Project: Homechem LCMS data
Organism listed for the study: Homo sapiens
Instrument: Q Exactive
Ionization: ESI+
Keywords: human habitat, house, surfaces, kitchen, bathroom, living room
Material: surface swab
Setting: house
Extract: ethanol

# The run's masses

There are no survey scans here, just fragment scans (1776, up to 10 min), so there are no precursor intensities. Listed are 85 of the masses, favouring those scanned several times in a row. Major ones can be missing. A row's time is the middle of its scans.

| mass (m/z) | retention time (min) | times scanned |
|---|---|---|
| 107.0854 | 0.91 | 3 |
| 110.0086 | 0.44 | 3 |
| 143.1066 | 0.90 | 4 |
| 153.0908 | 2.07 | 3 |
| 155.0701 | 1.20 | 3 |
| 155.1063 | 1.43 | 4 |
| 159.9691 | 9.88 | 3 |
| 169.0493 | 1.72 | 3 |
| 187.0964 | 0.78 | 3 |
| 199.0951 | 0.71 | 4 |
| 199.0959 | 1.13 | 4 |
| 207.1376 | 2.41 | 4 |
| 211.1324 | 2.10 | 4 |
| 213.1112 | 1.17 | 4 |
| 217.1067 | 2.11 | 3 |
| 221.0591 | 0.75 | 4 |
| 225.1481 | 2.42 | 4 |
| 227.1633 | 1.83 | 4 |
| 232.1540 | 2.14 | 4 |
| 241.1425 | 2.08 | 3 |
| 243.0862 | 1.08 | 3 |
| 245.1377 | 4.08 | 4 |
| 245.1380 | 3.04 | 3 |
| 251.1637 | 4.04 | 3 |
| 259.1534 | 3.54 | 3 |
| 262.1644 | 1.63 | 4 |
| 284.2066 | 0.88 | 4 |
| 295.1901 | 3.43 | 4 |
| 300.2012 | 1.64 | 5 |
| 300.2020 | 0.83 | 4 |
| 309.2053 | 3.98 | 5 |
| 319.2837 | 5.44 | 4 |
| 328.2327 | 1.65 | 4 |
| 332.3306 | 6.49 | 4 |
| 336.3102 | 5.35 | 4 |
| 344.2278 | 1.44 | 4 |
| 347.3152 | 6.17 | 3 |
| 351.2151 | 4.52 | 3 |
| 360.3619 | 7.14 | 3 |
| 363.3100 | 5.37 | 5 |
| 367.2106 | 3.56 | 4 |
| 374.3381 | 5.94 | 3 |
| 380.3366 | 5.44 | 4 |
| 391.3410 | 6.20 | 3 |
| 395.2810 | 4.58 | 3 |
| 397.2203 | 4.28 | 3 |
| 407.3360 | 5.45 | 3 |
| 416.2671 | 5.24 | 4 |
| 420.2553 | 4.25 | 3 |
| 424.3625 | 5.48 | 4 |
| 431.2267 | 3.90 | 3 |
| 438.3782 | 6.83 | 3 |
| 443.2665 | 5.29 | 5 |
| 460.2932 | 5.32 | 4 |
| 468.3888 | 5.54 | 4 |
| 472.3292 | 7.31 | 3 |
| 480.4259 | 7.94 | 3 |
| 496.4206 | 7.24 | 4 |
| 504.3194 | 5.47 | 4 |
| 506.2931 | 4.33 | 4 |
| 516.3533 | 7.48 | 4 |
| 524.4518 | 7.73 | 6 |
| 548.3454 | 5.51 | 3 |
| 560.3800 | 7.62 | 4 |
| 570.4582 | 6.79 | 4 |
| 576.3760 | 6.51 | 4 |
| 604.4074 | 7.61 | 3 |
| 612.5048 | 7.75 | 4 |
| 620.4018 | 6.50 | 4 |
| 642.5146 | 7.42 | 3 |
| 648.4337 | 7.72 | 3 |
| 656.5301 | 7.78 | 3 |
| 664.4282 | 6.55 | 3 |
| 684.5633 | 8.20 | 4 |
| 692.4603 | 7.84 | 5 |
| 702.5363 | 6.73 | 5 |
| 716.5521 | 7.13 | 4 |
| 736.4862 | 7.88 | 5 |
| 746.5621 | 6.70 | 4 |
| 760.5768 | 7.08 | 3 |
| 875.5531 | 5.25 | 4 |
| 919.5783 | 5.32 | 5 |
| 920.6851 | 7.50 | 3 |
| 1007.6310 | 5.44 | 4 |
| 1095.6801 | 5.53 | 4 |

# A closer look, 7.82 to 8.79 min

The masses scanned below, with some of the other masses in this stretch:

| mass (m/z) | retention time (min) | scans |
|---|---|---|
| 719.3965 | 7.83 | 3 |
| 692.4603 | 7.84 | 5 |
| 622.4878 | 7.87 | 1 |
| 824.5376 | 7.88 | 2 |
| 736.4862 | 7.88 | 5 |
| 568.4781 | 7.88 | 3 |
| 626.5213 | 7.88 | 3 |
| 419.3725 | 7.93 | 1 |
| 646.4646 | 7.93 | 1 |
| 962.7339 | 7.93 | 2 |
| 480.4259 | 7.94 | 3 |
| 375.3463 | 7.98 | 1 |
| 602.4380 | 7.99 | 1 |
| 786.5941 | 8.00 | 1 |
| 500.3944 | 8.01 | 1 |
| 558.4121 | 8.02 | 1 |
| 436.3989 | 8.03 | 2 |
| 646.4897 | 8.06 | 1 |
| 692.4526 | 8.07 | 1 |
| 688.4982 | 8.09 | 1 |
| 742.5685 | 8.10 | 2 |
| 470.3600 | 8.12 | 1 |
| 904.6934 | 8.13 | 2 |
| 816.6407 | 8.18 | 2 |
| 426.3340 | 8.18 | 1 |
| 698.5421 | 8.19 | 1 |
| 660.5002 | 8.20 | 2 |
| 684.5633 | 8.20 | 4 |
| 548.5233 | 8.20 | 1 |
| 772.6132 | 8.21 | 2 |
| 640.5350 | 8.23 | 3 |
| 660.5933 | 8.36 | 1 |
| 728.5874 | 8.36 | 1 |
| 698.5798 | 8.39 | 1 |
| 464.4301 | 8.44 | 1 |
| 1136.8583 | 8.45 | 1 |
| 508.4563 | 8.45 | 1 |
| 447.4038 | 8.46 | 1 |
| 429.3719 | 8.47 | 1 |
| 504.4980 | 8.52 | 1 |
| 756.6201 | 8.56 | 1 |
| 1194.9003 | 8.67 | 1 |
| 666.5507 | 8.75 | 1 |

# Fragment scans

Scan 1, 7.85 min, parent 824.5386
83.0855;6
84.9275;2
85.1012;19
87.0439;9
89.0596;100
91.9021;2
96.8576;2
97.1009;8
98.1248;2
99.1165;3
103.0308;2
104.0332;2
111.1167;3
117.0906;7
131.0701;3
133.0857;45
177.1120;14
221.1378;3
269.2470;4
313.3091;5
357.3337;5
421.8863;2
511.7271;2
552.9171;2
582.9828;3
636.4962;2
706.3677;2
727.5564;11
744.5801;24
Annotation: Likely formula C38H78O15S ([M+NH4]+, ion C38H82NO15S+). Estimated probability 0.75.
Fragment ions:
  83.0855 = C6H11+
  85.1012 = C6H13+
  87.0439 = C4H7O2+
  89.0596 = C4H9O2+
  97.1009 = C7H13+
  117.0906 = C6H13O2+
  133.0857 = C6H13O3+
  177.1120 = C8H17O4+
  269.2470 = C17H33O2+
  313.3091 = C20H41O2+
  727.5564 = C38H79O12+ (H3NO3S lost)
Chance of each structure for C38H78O15S [M+NH4]+:
  CCCCCCCCCCCCCCCCOCCOCCOCCOCCOCCOCCOCCOCCOCCOCCOCCOS(=O)(=O)O (in silico): 0.16
  other: 0.84

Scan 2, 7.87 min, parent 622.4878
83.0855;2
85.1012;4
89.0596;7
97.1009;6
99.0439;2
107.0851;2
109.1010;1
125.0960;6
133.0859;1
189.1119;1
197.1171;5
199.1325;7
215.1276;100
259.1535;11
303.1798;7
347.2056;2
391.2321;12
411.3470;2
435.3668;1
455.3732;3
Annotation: Best ion formula, uncertain: C33H68NO9+. This ion alone may not settle the call. Estimated probability 0.68.
Fragment ions:
  97.1009 = C7H13+
  125.0960 = C8H13O+
  197.1171 = C11H17O3+
  199.1325 = C11H19O3+
  215.1276 = C11H19O4+
  259.1535 = C13H23O5+
  303.1798 = C15H27O6+

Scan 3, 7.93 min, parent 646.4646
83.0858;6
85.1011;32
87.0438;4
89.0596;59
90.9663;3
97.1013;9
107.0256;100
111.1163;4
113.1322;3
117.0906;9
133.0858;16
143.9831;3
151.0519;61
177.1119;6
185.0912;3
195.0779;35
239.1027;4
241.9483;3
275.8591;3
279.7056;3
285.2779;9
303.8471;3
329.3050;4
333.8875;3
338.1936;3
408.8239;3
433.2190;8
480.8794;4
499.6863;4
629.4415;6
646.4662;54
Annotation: Low-mass fragments fit 133.0858 C6H13O3+, 117.0906 C6H13O2+, 97.1013 C7H13+, 89.0596 C4H9O2+, 85.1011 C6H13+, 83.0858 C6H11+. Commonly read as 133.0858 (polyethylene glycol unit), 89.0596 (polyethylene glycol unit), though other structures fit. No confident formula. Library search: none.

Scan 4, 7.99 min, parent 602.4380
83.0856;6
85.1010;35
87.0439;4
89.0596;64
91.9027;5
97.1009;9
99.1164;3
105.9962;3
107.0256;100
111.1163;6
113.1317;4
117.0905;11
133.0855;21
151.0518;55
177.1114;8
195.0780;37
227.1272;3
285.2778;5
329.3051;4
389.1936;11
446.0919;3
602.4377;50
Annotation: Low-mass fragments fit 133.0855 C6H13O3+, 117.0905 C6H13O2+, 111.1163 C8H15+, 97.1009 C7H13+, 89.0596 C4H9O2+, 85.1010 C6H13+, 83.0856 C6H11+. Commonly read as 133.0855 (polyethylene glycol unit), 89.0596 (polyethylene glycol unit), though other structures fit. No confident formula. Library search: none.

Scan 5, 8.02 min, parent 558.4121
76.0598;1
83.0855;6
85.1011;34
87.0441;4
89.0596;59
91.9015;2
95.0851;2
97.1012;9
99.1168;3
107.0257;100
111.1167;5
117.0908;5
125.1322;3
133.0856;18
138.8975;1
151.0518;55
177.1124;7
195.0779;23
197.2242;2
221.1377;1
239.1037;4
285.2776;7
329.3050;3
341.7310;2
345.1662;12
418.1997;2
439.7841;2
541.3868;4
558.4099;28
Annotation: Low-mass fragments fit 133.0856 C6H13O3+, 117.0908 C6H13O2+, 97.1012 C7H13+, 89.0596 C4H9O2+, 85.1011 C6H13+, 83.0855 C6H11+. Commonly read as 133.0856 (polyethylene glycol unit), 89.0596 (polyethylene glycol unit), though other structures fit. Candidate ion formulas, none certain: C27H61NO8P+, score 0.21. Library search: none.

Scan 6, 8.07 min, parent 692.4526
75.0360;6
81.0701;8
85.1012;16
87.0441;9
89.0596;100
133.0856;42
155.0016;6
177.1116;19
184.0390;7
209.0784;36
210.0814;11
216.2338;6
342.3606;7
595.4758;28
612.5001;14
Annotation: Low-mass fragments fit 133.0856 C6H13O3+, 89.0596 C4H9O2+, 87.0441 C4H7O2+, 85.1012 C6H13+, 81.0701 C6H9+. Commonly read as 133.0856 (polyethylene glycol unit), 89.0596 (polyethylene glycol unit), though other structures fit. No confident formula. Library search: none.

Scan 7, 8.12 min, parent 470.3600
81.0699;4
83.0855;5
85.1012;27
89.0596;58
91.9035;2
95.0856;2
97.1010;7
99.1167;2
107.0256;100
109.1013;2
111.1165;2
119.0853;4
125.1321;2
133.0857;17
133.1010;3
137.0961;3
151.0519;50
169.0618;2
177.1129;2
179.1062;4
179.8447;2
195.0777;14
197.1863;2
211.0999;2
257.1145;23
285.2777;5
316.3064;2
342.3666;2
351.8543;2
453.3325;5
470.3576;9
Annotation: Low-mass fragments fit 133.0857 C6H13O3+, 97.1010 C7H13+, 89.0596 C4H9O2+, 85.1012 C6H13+, 83.0855 C6H11+. Commonly read as 133.0857 (polyethylene glycol unit), 89.0596 (polyethylene glycol unit), though other structures fit. Candidate ion formulas, none certain: C23H53NO6P+, score 0.23. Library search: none.

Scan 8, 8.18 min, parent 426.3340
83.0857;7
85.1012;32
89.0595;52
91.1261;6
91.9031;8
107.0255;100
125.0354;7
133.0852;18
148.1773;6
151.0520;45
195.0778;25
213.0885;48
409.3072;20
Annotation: Precursor loses NH3 to 409.3072. Low-mass fragments fit 133.0852 C6H13O3+, 89.0595 C4H9O2+, 85.1012 C6H13+, 83.0857 C6H11+. Commonly read as 133.0852 (polyethylene glycol unit), 89.0595 (polyethylene glycol unit), though other structures fit. No confident formula. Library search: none.

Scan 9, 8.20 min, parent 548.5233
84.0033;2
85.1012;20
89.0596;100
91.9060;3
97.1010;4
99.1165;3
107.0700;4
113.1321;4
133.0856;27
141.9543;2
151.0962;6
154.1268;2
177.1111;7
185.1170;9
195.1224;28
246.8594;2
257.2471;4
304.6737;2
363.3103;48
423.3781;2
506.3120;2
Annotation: Best ion formula, uncertain: C32H70NO5+. Estimated probability 0.56.
Fragment ions:
  85.1012 = C6H13+
  107.0700 = C4H11O3+
  151.0962 = C6H15O4+
  185.1170 = C10H17O3+
  195.1224 = C8H19O5+
  363.3103 = C20H43O5+ (C12H27N lost)
Chance of each structure for C32H66O5 [M+NH4]+:
  CCCCCCCCCCCCCCCCCCCCCCCCOCCOCCOCCOCCO (in silico): 0.15
  other: 0.85

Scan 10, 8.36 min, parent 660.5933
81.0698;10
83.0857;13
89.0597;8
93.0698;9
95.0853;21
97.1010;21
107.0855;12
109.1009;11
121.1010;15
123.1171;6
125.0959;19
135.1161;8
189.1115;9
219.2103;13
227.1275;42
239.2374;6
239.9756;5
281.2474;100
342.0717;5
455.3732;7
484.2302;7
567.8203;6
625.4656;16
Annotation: Low-mass fragments fit 125.0959 C8H13O+, 123.1171 C9H15+, 121.1010 C9H13+, 109.1009 C8H13+, 107.0855 C8H11+, 97.1010 C7H13+, 95.0853 C7H11+, 93.0698 C7H9+, 89.0597 C4H9O2+, 83.0857 C6H11+, 81.0698 C6H9+. Candidate ion formulas, none certain: C42H78NO4+, score 0.42. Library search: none.

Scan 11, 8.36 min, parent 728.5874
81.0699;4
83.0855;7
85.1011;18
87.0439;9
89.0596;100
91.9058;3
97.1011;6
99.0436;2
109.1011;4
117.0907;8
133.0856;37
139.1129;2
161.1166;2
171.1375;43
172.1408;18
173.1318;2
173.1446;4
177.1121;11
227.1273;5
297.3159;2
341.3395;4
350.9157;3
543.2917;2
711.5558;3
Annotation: Tentatively CCCCCCCCCCCCCCCCCCOCCOCCOCCOCCOCCOCCOCCOCCOCCOCCO or a related isomer (C38H78O11, [M+NH4]+). Estimated probability 0.56. Likely class: Organooxygen compounds.
Fragment ions:
  83.0855 = C6H11+
  85.1011 = C6H13+
  87.0439 = C4H7O2+
  97.1011 = C7H13+
  109.1011 = C8H13+
  117.0907 = C6H13O2+
  171.1375 = C10H19O2+
  227.1273 = C12H19O4+

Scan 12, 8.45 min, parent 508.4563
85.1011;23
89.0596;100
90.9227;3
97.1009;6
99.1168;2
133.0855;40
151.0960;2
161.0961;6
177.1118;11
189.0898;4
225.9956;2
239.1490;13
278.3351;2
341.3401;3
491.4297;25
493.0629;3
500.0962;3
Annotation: Tentatively 2-[2-[2-[2-(2-octadecoxyethoxy)ethoxy]ethoxy]ethoxy]ethanol, CCCCCCCCCCCCCCCCCCOCCOCCOCCOCCOCCO or a related isomer (C28H58O6, [M+NH4]+). Estimated probability 0.59. Likely class: Organooxygen compounds.
Fragment ions:
  85.1011 = C6H13+
  97.1009 = C7H13+
  161.0961 = C11H13O+
  239.1490 = C10H23O6+
  491.4297 = C28H59O6+ (NH3 lost)

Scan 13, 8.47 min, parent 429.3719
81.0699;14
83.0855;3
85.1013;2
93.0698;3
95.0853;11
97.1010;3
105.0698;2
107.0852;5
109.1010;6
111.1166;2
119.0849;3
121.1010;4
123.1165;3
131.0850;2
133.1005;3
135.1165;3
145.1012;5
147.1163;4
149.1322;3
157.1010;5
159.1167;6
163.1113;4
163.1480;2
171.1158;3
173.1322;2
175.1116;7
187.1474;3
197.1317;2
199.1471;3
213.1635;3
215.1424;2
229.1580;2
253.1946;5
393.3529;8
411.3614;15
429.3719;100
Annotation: Tentatively CCC(CCC(C)C1CCC2C3C(=O)C=C4CC(O)CCC4(C)C3CCC12C)C(C)C or a related isomer (C29H48O2, [M+H]+). Estimated probability 0.50. Likely class: Steroids and steroid derivatives.
Fragment ions:
  81.0699 = C6H9+
  83.0855 = C6H11+
  85.1013 = C6H13+
  93.0698 = C7H9+
  95.0853 = C7H11+
  97.1010 = C7H13+
  105.0698 = C8H9+
  107.0852 = C8H11+
  109.1010 = C8H13+
  111.1166 = C8H15+
  119.0849 = C9H11+
  121.1010 = C9H13+
  123.1165 = C9H15+
  131.0850 = C10H11+
  133.1005 = C10H13+
  135.1165 = C10H15+
  145.1012 = C11H13+
  147.1163 = C11H15+
  149.1322 = C11H17+
  157.1010 = C12H13+
  159.1167 = C12H15+
  163.1113 = C11H15O+
  163.1480 = C12H19+
  171.1158 = C13H15+
  173.1322 = C13H17+
  175.1116 = C12H15O+
  187.1474 = C14H19+
  197.1317 = C15H17+
  199.1471 = C15H19+
  213.1635 = C16H21+
  215.1424 = C15H19O+
  229.1580 = C16H21O+
  411.3614 = C29H47O+ (H2O lost)
  429.3719 = precursor
Chance of each structure for C29H48O2 [M+H]+:
  CCC(CCC(C)C1CCC2C3C(=O)C=C4CC(O)CCC4(C)C3CCC12C)C(C)C: 0.24
  6alpha-hydroxystigmast-4-en-3-one, CCC(CCC(C)C1CCC2C3CC(O)C4=CC(=O)CCC4(C)C3CCC12C)C(C)C: 0.10
  CCC(CCC(C)C1CCC2C3C(C=O)=C4CC(O)CCC4(C)C3CCC12C)C(C)C: 0.05
  other: 0.61

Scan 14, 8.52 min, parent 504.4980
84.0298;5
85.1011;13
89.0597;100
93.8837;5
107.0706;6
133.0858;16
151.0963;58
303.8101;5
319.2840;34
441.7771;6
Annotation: Likely formula C30H62O4 ([M+NH4]+, ion C30H66NO4+). Estimated probability 0.82. Likely class: Organooxygen compounds.
Fragment ions:
  85.1011 = C6H13+
  107.0706 = C4H11O3+
  151.0963 = C6H15O4+
  319.2840 = C18H39O4+ (C12H27N lost)
Chance of each structure for C30H62O4 [M+NH4]+:
  2-[2-(2-tetracosoxyethoxy)ethoxy]ethanol, CCCCCCCCCCCCCCCCCCCCCCCCOCCOCCOCCO: 0.45
  1-[2-[2-(2-dodecoxyethoxy)ethoxy]ethoxy]dodecane, CCCCCCCCCCCCOCCOCCOCCOCCCCCCCCCCCC: 0.17
  other: 0.38

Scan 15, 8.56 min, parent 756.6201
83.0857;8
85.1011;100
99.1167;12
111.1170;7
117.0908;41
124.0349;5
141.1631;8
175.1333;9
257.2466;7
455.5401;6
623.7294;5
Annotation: Likely formula C40H82O11 ([M+NH4]+, ion C40H86NO11+). This scan alone may not settle the call. Estimated probability 0.73.
Fragment ions:
  83.0857 = C6H11+
  85.1011 = C6H13+
  99.1167 = C7H15+
  111.1170 = C8H15+
  117.0908 = C6H13O2+
  141.1631 = C10H21+
  175.1333 = C9H19O3+
  257.2466 = C16H33O2+

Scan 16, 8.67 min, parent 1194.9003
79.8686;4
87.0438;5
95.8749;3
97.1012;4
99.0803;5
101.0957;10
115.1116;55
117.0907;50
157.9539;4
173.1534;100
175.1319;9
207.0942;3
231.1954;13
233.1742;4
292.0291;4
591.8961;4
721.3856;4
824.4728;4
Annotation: Low-mass fragments fit 173.1534 C10H21O2+, 117.0907 C6H13O2+, 115.1116 C7H15O+, 101.0957 C6H13O+, 99.0803 C6H11O+. No confident formula. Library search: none.

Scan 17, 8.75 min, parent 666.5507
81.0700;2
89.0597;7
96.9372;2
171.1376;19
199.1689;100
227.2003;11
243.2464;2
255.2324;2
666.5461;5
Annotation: Candidate ion formulas, none certain: C36H76NO9+, score 0.86. Top candidate: [M+NH4]+ of C36H72O9. If C36H76NO9+: assigned ions: 227.2003 C14H27O2+, 199.1689 C12H23O2+, 171.1376 C10H19O2+. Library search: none.

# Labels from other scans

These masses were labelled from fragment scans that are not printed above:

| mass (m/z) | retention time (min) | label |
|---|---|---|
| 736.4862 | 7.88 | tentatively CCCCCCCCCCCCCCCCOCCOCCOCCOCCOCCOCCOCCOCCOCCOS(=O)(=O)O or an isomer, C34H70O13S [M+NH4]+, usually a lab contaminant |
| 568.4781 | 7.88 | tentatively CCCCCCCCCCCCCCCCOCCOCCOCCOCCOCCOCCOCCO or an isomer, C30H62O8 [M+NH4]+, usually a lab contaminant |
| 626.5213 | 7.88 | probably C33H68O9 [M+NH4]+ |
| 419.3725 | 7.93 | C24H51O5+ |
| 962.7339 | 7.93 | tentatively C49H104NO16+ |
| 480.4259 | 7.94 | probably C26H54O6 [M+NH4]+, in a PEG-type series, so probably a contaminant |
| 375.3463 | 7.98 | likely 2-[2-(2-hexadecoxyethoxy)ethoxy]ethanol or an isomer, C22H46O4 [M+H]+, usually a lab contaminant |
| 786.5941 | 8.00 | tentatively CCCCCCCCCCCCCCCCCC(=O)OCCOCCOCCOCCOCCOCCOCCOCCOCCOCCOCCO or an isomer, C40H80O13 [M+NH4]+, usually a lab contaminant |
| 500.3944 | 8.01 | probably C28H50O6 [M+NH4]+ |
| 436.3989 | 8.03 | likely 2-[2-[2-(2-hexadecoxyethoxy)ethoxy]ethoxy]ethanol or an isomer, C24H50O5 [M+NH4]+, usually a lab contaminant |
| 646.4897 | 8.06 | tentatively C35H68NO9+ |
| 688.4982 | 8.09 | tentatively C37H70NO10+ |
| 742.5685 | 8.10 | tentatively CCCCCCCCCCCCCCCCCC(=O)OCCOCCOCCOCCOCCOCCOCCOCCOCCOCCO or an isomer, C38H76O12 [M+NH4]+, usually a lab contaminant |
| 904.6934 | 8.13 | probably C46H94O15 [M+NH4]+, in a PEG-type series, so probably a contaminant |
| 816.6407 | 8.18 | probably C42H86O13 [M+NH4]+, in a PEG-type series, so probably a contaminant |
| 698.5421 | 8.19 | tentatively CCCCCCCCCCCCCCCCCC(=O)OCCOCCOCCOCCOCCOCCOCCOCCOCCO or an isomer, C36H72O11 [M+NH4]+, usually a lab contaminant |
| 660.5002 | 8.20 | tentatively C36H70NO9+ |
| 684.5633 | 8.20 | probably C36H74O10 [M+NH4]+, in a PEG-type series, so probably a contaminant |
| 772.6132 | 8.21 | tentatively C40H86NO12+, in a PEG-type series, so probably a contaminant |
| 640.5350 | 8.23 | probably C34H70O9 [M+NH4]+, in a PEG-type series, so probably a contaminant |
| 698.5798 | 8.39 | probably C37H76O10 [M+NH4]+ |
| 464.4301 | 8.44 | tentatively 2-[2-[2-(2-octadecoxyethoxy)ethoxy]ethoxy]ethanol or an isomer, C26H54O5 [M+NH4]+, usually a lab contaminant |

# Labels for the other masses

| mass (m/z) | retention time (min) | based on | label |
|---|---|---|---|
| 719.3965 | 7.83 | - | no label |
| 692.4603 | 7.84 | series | probably an ethoxylated polymer, one of a series with steps of C2H4O |
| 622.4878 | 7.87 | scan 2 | tentatively C33H68NO9+ |
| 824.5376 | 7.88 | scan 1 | probably C38H78O15S [M+NH4]+ |
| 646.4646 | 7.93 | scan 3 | no label |
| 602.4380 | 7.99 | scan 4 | no label |
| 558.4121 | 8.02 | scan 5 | no label |
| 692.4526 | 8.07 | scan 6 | no label |
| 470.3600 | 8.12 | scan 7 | no label |
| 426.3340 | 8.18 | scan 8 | no label |
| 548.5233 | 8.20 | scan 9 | tentatively C32H70NO5+ |
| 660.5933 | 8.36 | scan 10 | no label |
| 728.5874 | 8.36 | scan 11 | tentatively CCCCCCCCCCCCCCCCCCOCCOCCOCCOCCOCCOCCOCCOCCOCCOCCO or an isomer, C38H78O11 [M+NH4]+, usually a lab contaminant |
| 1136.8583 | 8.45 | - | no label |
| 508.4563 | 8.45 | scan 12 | tentatively 2-[2-[2-[2-(2-octadecoxyethoxy)ethoxy]ethoxy]ethoxy]ethanol or an isomer, C28H58O6 [M+NH4]+, usually a lab contaminant |
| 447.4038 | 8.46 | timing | probably [M+H]+ of the molecule that gives 464.4301 (C26H54O5), usually a lab contaminant |
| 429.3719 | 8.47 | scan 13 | tentatively CCC(CCC(C)C1CCC2C3C(=O)C=C4CC(O)CCC4(C)C3CCC12C)C(C)C or an isomer, C29H48O2 [M+H]+ |
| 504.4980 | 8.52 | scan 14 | probably C30H62O4 [M+NH4]+ |
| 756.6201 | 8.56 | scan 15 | probably C40H82O11 [M+NH4]+ |
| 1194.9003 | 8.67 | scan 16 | no label |
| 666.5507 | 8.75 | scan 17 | no label |

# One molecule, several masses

- At 8.44 min, 2 masses probably come from one molecule, tentatively 2-[2-[2-(2-octadecoxyethoxy)ethoxy]ethoxy]ethanol or an isomer (C26H54O5), usually a lab contaminant: 464.4301 [M+NH4]+ and 447.4038 [M+H]+.